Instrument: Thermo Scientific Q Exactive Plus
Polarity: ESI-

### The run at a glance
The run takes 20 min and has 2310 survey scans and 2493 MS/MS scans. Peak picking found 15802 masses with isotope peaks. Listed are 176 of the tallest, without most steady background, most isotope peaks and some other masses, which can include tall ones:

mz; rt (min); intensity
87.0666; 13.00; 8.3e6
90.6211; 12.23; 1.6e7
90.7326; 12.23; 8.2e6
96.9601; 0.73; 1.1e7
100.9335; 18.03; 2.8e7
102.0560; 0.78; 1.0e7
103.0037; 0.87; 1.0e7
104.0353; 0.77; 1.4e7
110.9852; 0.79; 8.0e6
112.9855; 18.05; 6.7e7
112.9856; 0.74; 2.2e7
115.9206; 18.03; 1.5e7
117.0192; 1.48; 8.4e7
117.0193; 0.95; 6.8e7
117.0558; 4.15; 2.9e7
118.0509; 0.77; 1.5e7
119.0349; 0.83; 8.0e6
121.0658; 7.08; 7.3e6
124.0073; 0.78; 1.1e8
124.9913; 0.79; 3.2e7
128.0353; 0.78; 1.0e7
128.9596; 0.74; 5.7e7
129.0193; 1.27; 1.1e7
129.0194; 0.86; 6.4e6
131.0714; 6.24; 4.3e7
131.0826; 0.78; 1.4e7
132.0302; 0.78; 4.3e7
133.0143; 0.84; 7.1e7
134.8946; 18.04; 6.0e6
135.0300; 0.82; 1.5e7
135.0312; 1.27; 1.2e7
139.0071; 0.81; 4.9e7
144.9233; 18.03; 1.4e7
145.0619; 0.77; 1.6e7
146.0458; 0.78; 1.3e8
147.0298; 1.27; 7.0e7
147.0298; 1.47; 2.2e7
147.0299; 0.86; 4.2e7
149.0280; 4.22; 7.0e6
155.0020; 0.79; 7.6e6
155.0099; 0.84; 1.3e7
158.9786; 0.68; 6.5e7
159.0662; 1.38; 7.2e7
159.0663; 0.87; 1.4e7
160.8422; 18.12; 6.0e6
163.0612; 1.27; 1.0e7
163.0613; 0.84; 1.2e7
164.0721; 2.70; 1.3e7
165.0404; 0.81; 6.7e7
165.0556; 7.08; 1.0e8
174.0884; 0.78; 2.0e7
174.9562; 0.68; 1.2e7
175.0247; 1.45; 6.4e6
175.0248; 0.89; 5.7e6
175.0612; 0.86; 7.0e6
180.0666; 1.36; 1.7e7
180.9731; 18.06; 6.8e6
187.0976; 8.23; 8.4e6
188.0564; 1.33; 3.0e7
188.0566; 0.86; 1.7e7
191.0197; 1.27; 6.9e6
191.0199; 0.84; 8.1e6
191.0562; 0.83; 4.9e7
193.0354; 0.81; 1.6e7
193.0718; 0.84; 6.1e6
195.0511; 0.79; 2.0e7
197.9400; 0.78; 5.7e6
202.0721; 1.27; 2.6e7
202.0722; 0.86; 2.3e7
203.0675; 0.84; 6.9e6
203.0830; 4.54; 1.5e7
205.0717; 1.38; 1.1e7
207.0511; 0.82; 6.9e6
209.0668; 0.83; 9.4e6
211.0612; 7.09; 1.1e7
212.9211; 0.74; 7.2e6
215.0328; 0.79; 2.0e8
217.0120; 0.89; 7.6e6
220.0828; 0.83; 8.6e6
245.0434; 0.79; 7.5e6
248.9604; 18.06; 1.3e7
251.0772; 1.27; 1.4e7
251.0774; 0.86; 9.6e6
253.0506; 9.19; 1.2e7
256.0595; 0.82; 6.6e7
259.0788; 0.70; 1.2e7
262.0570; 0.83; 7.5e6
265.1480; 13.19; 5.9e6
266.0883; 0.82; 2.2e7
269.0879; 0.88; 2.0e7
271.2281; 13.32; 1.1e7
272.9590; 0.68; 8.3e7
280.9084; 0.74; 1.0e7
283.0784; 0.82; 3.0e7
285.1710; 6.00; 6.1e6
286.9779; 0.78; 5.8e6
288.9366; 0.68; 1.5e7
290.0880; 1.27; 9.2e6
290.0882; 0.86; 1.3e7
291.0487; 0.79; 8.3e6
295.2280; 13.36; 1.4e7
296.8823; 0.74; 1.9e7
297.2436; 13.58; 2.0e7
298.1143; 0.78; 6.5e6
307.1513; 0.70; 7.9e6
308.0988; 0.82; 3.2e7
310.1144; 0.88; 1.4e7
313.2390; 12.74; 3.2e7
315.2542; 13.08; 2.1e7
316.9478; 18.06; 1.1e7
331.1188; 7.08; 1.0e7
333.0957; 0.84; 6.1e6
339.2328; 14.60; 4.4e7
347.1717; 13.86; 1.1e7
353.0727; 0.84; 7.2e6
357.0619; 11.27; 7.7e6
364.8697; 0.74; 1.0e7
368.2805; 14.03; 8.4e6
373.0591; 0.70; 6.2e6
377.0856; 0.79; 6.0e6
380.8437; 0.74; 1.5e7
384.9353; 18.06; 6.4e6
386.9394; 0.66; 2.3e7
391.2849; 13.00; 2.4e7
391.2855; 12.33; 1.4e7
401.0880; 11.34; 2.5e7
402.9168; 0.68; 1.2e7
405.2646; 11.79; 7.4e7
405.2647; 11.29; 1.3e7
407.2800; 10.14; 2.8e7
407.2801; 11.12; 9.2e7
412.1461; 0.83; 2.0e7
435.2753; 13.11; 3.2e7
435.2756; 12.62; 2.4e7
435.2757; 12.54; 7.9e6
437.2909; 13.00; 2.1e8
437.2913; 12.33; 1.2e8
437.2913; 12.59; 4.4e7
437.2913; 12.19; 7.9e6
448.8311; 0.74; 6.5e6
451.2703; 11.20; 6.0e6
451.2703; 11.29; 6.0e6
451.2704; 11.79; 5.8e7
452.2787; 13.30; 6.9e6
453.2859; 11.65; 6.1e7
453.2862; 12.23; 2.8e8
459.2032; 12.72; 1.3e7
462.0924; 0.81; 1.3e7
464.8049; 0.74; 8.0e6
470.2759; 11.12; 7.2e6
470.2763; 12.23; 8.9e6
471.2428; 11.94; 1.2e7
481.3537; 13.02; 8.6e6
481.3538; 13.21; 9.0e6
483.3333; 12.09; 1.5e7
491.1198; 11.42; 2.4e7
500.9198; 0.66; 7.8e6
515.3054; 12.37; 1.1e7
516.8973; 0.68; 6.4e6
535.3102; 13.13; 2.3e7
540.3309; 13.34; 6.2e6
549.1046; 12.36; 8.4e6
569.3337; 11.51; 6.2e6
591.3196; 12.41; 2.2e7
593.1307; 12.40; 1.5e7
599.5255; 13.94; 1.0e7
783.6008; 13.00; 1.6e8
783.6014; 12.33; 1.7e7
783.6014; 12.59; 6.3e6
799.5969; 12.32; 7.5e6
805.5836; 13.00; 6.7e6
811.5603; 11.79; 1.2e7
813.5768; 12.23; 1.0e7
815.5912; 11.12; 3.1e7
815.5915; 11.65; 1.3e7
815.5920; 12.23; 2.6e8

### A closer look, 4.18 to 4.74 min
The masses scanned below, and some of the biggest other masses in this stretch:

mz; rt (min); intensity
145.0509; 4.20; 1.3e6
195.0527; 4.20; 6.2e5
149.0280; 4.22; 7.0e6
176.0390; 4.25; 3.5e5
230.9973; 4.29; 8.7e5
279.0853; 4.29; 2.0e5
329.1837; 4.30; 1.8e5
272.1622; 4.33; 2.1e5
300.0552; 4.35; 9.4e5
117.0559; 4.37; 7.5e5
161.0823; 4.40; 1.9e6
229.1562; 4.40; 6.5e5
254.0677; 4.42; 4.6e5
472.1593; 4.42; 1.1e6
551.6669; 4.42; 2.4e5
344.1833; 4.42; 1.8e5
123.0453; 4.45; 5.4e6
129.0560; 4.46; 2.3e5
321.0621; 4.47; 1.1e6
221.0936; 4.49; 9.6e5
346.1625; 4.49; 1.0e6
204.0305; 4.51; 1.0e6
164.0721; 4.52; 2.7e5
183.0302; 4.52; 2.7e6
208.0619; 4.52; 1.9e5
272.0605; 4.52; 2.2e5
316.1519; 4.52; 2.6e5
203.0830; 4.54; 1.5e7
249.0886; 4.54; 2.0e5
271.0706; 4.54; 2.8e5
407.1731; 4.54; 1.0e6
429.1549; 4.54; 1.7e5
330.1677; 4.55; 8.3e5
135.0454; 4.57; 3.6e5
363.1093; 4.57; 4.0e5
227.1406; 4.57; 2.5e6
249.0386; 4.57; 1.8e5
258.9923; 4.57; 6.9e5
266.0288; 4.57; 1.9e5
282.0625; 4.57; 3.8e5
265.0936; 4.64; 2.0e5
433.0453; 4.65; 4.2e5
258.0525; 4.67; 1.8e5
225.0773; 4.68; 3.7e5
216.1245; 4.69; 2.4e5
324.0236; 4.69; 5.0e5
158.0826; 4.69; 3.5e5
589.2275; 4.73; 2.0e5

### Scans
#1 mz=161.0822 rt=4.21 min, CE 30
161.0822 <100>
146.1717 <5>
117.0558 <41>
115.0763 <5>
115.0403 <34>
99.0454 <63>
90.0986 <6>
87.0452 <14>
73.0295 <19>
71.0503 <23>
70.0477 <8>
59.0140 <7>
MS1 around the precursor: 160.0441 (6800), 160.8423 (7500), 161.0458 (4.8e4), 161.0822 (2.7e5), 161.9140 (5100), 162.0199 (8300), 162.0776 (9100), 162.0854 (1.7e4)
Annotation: Peaks explained: 117.0558 C5H9O3-, 115.0403 C5H7O3-, 99.0454 C5H7O2-. Composition C7H13O4-; not identified further.

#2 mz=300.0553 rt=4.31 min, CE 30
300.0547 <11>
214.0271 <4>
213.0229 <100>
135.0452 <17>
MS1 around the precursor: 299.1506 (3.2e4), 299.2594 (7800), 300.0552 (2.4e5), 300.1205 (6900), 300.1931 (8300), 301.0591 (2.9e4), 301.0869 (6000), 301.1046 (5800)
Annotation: Assigned product ions: 213.0229 C9H9O4S-, 135.0452 C8H7O2-. C12H14NO6S-; most likely C12H15NO6S as [M-H]-. No structure assigned.

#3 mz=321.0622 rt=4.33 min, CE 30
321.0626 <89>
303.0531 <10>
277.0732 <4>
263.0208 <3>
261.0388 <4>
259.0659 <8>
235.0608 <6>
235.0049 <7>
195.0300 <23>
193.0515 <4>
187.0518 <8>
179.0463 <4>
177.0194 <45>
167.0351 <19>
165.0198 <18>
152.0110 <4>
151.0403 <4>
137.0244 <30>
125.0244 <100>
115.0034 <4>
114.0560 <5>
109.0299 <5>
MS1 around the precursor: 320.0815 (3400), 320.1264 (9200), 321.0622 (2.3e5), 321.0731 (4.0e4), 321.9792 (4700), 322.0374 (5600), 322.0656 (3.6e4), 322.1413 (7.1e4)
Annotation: Assigned ions: 177.0194 C9H5O4-, 125.0244 C6H5O3-. Composition C15H13O8-; not identified further.

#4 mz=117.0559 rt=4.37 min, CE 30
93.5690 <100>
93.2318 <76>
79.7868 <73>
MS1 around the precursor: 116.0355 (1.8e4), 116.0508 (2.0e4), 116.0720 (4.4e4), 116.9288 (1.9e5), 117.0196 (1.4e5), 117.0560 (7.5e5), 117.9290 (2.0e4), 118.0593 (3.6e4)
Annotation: Composition C5H9O3-; not identified further. This scan alone may not settle the call. Some main peaks are unassigned, so the spectrum may be mixed.

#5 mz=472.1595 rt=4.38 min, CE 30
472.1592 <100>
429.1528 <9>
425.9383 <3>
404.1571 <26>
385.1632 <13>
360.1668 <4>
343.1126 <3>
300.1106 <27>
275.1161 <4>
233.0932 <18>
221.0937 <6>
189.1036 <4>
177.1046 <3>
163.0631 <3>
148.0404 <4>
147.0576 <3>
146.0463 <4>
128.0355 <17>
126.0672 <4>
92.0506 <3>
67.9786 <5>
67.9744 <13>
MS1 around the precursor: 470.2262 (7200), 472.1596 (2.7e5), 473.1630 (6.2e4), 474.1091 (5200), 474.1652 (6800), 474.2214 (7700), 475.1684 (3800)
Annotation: C20H22N7O7-; most likely C20H23N7O7 as [M-H]-. No structure assigned. Likely class: Carboxylic acids and derivatives.
Ranked candidates for C20H23N7O7 [M-H]-: N=c1nc(O)c2c([nH]1)N=CC(CNc1ccc(C(=O)NC(CCC(=O)O)C(=O)O)cc1)N2CO 0.14 | CN1C(=O)c2nc(N)nc(=O)n2CC1CNc1ccc(C(=O)NC(CCC(=O)O)C(=O)O)cc1 0.07 | Nc1nc(O)c2c(n1)NC(CNc1ccc(C(=O)NC(CCC(=O)O)C(=O)O)cc1)CN2C=O 0.04 | something else 0.75

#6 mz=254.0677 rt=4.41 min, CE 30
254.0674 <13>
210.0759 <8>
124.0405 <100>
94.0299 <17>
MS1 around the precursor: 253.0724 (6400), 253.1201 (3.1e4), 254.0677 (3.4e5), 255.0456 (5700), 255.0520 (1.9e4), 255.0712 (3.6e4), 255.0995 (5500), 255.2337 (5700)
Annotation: Composition C11H12NO6-; not identified further.

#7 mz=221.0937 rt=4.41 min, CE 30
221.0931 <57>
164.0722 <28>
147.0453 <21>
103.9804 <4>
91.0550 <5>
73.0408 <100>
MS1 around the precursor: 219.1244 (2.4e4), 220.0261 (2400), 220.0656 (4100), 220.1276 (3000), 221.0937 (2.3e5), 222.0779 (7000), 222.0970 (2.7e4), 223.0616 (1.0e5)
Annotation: Assigned product ions: 164.0722 C9H10NO2-, 147.0453 C9H7O2-, 91.0550 C7H7-, 73.0408 C2H5N2O-. Composition C11H13N2O3-; not identified further. Likely class: Carboxylic acids and derivatives.

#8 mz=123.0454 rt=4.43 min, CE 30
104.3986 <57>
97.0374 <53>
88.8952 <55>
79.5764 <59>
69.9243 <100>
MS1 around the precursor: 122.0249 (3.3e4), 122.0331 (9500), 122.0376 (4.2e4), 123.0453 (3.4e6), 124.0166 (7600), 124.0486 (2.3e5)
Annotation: Composition C7H7O2-; not identified further. Some main peaks are unassigned, so the spectrum may be mixed.

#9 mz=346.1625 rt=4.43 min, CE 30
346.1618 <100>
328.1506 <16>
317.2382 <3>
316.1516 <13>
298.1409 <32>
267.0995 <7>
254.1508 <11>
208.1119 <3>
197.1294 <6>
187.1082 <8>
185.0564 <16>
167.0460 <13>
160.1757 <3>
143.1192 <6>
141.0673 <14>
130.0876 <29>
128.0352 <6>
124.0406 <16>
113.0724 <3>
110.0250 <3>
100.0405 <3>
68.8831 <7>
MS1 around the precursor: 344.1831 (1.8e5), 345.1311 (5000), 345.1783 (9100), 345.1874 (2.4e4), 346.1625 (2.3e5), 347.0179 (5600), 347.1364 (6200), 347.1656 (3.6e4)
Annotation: Assigned ions: 328.1506 C14H22N3O6-, 298.1409 C13H20N3O5-, 185.0564 C7H9N2O4-, 130.0876 C6H12NO2-. C14H24N3O7-; most likely C14H25N3O7 as [M-H]-. No structure assigned. Likely class: Polypeptides.
Ranked candidates for C14H25N3O7 [M-H]-: Glu-Ser-Leu, CC(C)CC(NC(=O)C(CO)NC(=O)C(N)CCC(=O)O)C(=O)O 0.13 | Glu-Ser-Ile, CCC(C)C(NC(=O)C(CO)NC(=O)C(N)CCC(=O)O)C(=O)O 0.09 | something else 0.78

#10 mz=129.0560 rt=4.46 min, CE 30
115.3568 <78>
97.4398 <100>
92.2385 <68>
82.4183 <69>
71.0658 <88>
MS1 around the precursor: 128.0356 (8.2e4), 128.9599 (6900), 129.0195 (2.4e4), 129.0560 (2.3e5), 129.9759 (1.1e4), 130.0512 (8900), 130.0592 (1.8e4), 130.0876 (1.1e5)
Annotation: Best ion formula, uncertain: C6H9O3-. This scan alone may not settle the call. Some main peaks are unassigned, so the spectrum may be mixed.

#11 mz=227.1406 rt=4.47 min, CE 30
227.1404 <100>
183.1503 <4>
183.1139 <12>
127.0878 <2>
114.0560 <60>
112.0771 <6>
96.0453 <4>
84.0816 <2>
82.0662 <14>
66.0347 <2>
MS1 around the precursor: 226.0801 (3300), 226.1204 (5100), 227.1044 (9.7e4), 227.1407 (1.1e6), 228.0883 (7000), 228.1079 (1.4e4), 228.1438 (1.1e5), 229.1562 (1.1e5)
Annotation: Assigned ions: 114.0560 C5H8NO2-, 82.0662 C5H8N-. [M-H]- of C11H20N2O3; probably Leucylproline, CC(C)CC(N)C(=O)N1CCCC1C(=O)O or a near isomer. Likely class: Carboxylic acids and derivatives.

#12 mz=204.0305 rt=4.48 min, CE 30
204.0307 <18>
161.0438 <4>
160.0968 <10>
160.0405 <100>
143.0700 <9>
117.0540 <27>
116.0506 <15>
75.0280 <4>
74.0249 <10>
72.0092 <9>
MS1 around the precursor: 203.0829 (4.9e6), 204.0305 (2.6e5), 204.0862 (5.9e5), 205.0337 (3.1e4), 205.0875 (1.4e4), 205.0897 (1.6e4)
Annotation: Fragments: 160.0405 C9H6NO2-, 116.0506 C8H6N-, 72.0092 C2H2NO2-. C10H6NO4-; most likely C10H7NO4 as [M-H]-. No structure assigned.
Ranked candidates for C10H7NO4 [M-H]-: xanthurenic acid, O=C(O)c1cc(O)c2cccc(O)c2n1 0.06 | 1H-indole-2,7-dicarboxylic acid, O=C(O)c1cc2cccc(C(=O)O)c2[nH]1 0.05 | something else 0.89

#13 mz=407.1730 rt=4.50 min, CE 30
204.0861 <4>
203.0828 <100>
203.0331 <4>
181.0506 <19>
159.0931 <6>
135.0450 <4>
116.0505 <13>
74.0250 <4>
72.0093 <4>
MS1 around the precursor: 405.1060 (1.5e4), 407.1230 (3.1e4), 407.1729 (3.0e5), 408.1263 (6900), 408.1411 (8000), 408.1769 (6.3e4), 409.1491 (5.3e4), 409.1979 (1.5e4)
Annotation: Composition C22H23N4O4-; not identified further.

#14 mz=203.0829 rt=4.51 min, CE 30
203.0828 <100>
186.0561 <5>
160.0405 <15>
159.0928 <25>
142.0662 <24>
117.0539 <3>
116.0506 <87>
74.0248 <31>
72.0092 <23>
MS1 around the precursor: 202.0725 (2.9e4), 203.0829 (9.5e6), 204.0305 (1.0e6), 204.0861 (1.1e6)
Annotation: Diagnostic: 74.0248 glycinate. Level 2: Tryptophan | C11H12N2O2 | [M-H]- | NC(Cc1c[nH]c2ccccc12)C(=O)O Isomers are not excluded.

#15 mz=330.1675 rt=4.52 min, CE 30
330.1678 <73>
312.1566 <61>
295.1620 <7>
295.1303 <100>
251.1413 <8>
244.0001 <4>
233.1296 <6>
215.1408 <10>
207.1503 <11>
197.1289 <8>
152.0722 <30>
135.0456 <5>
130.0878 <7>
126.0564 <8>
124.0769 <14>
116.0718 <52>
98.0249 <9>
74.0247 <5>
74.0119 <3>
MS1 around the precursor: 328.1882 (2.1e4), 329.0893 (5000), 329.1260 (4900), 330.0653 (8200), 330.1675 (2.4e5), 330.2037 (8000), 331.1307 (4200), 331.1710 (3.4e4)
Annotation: Neutral losses: H2O to 312.1566, H2O + NH3 to 295.1303. Tentatively Asp-Val-Val, CC(C)C(NC(=O)C(NC(=O)C(N)CC(=O)O)C(C)C)C(=O)O or a related isomer (C14H25N3O6, [M-H]-).

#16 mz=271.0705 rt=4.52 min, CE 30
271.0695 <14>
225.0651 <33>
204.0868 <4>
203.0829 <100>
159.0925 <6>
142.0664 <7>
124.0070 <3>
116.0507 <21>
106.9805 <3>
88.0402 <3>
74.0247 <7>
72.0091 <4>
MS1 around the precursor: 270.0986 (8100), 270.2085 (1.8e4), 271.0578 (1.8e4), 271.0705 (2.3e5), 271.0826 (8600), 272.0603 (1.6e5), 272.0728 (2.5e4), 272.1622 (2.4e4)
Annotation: Appears at about the same time as scan 14, and together they fit one molecule, C11H12N2O2, as [M-H]- there and [M-H+HCOONa]- here. That would make the ion C12H12N2NaO4-.

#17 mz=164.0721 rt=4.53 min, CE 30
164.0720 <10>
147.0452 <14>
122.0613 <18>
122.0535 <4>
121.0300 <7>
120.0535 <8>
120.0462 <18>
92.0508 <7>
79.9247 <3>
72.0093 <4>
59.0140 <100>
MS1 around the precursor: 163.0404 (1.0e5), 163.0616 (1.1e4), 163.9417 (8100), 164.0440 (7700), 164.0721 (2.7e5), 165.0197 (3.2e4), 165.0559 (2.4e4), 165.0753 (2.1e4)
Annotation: C9H10NO2-; most likely C9H11NO2 as [M-H]-. No structure assigned.

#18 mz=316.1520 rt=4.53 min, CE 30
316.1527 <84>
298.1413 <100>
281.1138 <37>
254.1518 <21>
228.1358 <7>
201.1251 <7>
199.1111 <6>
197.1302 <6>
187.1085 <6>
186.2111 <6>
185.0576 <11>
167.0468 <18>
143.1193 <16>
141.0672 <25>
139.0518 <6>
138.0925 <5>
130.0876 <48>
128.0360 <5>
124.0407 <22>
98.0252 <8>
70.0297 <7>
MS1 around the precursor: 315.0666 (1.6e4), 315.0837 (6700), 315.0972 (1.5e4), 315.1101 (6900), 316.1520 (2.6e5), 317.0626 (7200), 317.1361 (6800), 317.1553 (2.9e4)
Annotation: Assigned ions: 298.1413 C13H20N3O5-, 281.1138 C13H17N2O5-, 141.0672 C6H9N2O2-, 130.0876 C6H12NO2-. C13H22N3O6-; most likely C13H23N3O6 as [M-H]-. No structure assigned.

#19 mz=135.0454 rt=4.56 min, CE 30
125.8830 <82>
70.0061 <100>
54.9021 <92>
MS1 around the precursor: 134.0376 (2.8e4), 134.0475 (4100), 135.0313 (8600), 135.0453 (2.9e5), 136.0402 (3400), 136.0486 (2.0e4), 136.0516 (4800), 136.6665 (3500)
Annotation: Composition C8H7O2-; not identified further. Possibly formed in the source.

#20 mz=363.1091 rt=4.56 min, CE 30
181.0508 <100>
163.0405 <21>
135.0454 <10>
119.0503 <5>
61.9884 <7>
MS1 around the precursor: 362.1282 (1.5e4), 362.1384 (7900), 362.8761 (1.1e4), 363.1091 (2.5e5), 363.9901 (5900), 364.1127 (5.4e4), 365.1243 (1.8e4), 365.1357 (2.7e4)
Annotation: Composition C18H19O8-; not identified further. Likely class: Phenylpropanoic acids.

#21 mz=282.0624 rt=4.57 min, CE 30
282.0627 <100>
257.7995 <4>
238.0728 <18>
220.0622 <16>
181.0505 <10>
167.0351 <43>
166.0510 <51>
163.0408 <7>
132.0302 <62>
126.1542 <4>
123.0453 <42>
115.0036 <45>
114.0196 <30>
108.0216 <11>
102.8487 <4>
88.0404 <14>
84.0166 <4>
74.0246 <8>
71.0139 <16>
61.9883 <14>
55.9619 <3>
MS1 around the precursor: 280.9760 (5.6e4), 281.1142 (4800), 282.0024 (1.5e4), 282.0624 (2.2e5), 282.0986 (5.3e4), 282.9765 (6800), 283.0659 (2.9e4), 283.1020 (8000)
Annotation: Composition C12H12NO7-; not identified further.

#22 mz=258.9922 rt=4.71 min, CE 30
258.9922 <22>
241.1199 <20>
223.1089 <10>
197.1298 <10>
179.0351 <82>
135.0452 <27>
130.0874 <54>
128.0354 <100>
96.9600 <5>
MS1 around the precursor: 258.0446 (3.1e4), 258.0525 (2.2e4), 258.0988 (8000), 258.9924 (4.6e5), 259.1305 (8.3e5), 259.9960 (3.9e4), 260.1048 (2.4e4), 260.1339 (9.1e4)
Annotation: Neutral losses: SO3 to 179.0351. Assigned product ions: 179.0351 C9H7O4-, 135.0452 C8H7O2-, 96.9600 HO4S-. C9H7O7S-; most likely C9H8O7S as [M-H]-. No structure assigned. Some main peaks are unassigned, so the spectrum may be mixed. The spectrum may be mixed.

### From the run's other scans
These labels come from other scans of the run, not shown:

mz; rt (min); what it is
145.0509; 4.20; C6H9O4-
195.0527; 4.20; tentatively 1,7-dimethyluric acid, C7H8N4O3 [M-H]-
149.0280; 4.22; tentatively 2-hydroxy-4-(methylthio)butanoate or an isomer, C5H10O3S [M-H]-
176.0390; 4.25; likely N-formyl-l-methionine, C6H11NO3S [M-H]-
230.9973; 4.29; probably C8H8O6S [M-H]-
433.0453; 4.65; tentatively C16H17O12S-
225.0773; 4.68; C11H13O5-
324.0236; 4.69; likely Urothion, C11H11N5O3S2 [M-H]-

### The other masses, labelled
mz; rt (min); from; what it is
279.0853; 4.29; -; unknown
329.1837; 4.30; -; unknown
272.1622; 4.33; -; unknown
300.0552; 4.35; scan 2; probably C12H15NO6S [M-H]-
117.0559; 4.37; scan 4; probably C5H9O3- (the spectrum may be mixed)
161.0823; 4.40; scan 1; C7H13O4-
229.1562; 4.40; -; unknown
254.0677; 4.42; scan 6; C11H12NO6-
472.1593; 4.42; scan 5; probably C20H23N7O7 [M-H]-
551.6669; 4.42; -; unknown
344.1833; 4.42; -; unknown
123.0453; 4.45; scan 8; probably C7H7O2- (the spectrum may be mixed)
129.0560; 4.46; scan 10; tentatively C6H9O3- (the spectrum may be mixed)
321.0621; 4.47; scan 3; C15H13O8-
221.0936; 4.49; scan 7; C11H13N2O3-
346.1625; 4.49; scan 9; probably C14H25N3O7 [M-H]-
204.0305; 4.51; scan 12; probably C10H7NO4 [M-H]-
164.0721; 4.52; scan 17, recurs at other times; probably C9H11NO2 [M-H]- (perhaps background, or a peak's tail)
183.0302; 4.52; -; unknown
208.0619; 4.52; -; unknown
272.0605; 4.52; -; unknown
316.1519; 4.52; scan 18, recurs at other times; probably C13H23N3O6 [M-H]- (perhaps background, or a peak's tail)
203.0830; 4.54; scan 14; putatively Tryptophan, C11H12N2O2 [M-H]-
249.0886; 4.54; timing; probably [M+HCOO]- of the molecule that gives 203.0830 (putatively Tryptophan)
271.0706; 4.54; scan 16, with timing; probably [M-H+HCOONa]- of the molecule that gives 203.0830 (putatively Tryptophan)
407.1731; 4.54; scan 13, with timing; probably [2M-H]- of the molecule that gives 203.0830 (putatively Tryptophan)
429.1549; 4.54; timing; probably [2M+Na-2H]- of the molecule that gives 203.0830 (putatively Tryptophan)
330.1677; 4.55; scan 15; tentatively Asp-Val-Val or an isomer, C14H25N3O6 [M-H]-
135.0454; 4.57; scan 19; probably C8H7O2-
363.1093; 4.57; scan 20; C18H19O8-
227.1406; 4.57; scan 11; likely Leucylproline or an isomer, C11H20N2O3 [M-H]-
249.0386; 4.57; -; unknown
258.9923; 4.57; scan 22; probably C9H8O7S [M-H]- (the spectrum may be mixed)
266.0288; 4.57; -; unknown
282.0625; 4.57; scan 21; C12H12NO7-
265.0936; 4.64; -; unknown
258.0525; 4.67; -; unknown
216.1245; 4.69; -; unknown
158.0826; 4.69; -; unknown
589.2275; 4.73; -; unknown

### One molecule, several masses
- At 4.54 min, 5 masses probably come from one molecule, putatively Tryptophan (C11H12N2O2): 203.0830 [M-H]-, 249.0886 [M+HCOO]-, 271.0706 [M-H+HCOONa]-, 407.1731 [2M-H]- and 429.1549 [2M+Na-2H]-.